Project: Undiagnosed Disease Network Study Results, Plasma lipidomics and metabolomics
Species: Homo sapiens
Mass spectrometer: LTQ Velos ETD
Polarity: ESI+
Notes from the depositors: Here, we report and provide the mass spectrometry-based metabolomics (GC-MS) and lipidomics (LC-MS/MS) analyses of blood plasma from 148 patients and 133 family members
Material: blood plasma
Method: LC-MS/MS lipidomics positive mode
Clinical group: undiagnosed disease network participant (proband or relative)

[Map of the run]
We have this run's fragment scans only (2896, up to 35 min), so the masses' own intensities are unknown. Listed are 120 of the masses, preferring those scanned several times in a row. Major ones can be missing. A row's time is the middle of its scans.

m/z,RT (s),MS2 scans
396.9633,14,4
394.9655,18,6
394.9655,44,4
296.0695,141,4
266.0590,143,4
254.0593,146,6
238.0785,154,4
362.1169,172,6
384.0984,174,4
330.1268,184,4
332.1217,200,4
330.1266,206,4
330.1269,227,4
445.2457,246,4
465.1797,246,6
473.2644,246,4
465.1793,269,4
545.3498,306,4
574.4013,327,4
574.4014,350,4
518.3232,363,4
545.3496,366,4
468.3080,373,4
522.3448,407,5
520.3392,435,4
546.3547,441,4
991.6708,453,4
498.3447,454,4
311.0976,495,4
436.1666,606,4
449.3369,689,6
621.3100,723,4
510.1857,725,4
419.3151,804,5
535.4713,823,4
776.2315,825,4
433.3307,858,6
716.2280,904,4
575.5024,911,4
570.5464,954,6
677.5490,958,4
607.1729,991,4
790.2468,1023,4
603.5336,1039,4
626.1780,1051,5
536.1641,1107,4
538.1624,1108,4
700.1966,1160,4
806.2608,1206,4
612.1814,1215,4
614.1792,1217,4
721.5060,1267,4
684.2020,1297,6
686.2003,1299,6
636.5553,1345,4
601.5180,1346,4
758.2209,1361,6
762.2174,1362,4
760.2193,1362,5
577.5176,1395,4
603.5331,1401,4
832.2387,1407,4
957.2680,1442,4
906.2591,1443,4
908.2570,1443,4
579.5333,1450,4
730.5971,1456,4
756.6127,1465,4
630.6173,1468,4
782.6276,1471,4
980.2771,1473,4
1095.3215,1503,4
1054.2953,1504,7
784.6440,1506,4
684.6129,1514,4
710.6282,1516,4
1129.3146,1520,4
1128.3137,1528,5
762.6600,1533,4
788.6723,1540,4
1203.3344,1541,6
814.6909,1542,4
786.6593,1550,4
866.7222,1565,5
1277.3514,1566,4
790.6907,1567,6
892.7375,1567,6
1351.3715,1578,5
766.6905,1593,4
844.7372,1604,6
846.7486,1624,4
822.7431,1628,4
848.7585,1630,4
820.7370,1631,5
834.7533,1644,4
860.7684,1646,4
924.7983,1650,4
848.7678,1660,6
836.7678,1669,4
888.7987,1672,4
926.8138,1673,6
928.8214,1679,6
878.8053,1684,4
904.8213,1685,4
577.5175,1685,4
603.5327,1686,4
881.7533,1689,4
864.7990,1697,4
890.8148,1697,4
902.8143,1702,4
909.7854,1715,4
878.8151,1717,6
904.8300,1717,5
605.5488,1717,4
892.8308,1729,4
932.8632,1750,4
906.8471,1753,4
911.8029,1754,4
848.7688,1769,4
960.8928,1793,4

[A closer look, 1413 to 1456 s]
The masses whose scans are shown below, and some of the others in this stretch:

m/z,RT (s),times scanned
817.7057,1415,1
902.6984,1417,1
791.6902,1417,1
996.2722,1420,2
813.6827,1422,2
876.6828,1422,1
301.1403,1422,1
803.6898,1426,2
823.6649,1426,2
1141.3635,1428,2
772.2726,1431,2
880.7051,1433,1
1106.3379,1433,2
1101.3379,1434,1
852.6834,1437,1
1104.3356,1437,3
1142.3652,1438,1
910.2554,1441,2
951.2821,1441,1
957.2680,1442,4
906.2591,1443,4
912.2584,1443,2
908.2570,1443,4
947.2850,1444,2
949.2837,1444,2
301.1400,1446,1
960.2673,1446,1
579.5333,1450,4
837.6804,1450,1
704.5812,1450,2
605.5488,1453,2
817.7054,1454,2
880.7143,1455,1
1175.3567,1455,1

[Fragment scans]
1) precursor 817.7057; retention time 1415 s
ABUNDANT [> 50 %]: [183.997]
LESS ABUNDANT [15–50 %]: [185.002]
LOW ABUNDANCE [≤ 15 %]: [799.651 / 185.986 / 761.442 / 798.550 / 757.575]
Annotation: Best ion formula, uncertain: C47H96N2O6P+. The selected precursor is its M+2 isotope peak.

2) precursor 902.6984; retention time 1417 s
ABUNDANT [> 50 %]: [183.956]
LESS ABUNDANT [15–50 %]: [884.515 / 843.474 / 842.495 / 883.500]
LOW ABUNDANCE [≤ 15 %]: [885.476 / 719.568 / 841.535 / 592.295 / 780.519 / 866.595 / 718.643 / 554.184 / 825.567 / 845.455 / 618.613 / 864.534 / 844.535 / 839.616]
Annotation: Best ion formula, uncertain: C54H97NO7P+. This scan alone may not settle the call.

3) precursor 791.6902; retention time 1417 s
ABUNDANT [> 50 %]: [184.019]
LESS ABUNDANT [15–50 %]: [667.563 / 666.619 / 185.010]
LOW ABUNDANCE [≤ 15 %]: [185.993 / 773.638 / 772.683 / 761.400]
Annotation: Best ion formula, uncertain: C45H94N2O6P+. The selected precursor is its M+2 isotope peak.

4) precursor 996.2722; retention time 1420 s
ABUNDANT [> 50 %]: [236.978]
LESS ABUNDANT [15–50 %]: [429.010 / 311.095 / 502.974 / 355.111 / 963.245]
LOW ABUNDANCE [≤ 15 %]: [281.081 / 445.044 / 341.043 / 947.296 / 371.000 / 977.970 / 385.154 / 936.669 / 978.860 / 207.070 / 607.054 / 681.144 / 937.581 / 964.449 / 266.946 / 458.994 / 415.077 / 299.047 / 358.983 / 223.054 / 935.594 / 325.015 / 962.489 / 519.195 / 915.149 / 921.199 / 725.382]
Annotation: Likely siloxane background ion. This scan alone may not settle the call.

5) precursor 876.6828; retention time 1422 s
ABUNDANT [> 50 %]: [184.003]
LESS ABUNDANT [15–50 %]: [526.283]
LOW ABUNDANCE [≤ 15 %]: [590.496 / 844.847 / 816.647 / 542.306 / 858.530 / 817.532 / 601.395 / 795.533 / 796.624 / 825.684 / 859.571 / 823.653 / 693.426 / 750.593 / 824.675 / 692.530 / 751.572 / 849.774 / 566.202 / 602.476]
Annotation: Likely the lipid PC O-44:6 (C52H94NO7P, [M+H]+). This scan alone may not settle the call.

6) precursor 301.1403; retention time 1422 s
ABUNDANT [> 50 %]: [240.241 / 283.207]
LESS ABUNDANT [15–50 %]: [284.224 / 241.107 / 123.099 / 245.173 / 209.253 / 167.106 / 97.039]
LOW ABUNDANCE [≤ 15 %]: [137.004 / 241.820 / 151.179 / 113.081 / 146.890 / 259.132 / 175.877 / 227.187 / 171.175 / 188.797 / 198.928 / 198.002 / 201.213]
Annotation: Ion formula C16H22NaO4+; adduct and structure open. Another ion of the same compound would help confirm this. Much of the strong signal is not assigned to this ion.

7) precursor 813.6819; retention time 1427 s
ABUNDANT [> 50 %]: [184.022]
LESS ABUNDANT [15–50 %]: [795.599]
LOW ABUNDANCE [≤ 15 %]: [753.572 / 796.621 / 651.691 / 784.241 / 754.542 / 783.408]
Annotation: Best ion formula, uncertain: C47H94N2O6P+. This scan alone may not settle the call.

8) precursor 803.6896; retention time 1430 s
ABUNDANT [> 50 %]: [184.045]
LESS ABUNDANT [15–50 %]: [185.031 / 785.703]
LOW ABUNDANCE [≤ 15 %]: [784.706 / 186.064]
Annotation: Best ion formula, uncertain: C46H94N2O6P+. The selected precursor is its M+2 isotope peak.

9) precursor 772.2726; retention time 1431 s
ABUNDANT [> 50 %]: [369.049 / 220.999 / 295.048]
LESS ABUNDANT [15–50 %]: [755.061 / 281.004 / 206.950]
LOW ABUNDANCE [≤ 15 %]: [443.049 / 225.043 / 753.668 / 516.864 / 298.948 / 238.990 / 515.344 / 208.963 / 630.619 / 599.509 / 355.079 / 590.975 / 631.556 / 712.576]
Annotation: Likely siloxane background ion. This scan alone may not settle the call.

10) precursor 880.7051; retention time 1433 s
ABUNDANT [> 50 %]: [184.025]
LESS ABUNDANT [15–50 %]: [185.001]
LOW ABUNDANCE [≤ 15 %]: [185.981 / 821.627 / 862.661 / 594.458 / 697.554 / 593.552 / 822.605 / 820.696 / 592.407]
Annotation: Best ion formula, uncertain: C52H97NO7P+. The selected precursor is its M+2 isotope peak.

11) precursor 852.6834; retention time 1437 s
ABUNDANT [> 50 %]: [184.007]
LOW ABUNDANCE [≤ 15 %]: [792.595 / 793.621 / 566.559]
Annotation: Best ion formula, uncertain: C50H95NO7P+. This scan alone may not settle the call.

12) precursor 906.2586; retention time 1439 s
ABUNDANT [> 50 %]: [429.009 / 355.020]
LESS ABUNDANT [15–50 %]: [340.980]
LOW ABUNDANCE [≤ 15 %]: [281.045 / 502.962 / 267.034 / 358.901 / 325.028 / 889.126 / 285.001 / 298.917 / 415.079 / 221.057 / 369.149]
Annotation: Likely siloxane background ion. This scan alone may not settle the call.

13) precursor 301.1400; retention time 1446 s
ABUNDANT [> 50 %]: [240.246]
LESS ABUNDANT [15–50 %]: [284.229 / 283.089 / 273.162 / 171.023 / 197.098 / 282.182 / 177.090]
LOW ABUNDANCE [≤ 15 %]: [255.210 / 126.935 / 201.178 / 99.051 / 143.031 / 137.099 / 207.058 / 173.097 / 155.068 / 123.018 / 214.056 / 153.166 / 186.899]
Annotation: Ion formula C16H22NaO4+; adduct and structure open. Another ion of the same compound would help confirm this. Much of the strong signal is not assigned to this ion.

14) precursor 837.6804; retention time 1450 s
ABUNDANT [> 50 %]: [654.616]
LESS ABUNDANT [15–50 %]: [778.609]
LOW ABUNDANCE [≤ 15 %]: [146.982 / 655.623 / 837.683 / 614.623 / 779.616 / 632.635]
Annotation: Likely the lipid SM 42:1;O2 (C47H95N2O6P, [M+Na]+).

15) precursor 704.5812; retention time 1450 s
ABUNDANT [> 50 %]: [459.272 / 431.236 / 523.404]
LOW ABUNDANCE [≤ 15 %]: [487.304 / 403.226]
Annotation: Ion formula C43H78NO6+; adduct and structure open. This scan alone may not settle the call. Much of the strong signal is not assigned to this ion.

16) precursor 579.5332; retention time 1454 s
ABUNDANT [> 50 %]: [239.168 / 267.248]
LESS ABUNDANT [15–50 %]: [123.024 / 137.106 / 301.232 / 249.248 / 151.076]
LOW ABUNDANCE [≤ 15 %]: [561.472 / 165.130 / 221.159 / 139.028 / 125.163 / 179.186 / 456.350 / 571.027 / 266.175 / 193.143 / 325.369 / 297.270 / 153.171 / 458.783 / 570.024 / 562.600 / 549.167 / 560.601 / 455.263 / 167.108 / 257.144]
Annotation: Ion formula C37H71O4+; adduct and structure open. This scan alone may not settle the call. Much of the strong signal is not assigned to this ion.

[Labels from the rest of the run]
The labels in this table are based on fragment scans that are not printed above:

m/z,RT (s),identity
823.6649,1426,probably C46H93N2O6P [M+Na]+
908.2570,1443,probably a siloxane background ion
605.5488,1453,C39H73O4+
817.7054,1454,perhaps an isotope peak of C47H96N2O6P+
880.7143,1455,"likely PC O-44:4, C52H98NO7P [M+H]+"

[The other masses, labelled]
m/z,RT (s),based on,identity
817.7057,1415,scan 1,perhaps an isotope peak of C47H96N2O6P+
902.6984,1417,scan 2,tentatively C54H97NO7P+
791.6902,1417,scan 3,perhaps an isotope peak of C45H94N2O6P+
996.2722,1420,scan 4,probably a siloxane background ion
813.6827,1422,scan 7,tentatively C47H94N2O6P+
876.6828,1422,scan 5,"likely PC O-44:6, C52H94NO7P [M+H]+"
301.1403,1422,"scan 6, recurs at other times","probably C16H22NaO4+ (the spectrum may be mixed) (perhaps background, or a peak's tail)"
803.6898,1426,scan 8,perhaps an isotope peak of C46H94N2O6P+
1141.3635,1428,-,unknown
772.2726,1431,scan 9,probably a siloxane background ion
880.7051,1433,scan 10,perhaps an isotope peak of C52H97NO7P+
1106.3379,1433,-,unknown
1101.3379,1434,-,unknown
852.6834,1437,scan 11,tentatively C50H95NO7P+
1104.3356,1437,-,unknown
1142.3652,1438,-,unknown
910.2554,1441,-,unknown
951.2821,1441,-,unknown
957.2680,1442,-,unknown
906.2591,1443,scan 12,probably a siloxane background ion
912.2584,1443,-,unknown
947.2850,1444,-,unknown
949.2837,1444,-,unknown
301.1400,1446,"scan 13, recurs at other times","probably C16H22NaO4+ (the spectrum may be mixed) (perhaps background, or a peak's tail)"
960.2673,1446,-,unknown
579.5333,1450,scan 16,probably C37H71O4+ (the spectrum may be mixed)
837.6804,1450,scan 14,"likely SM 42:1;O2, C47H95N2O6P [M+Na]+"
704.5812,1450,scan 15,probably C43H78NO6+ (the spectrum may be mixed)
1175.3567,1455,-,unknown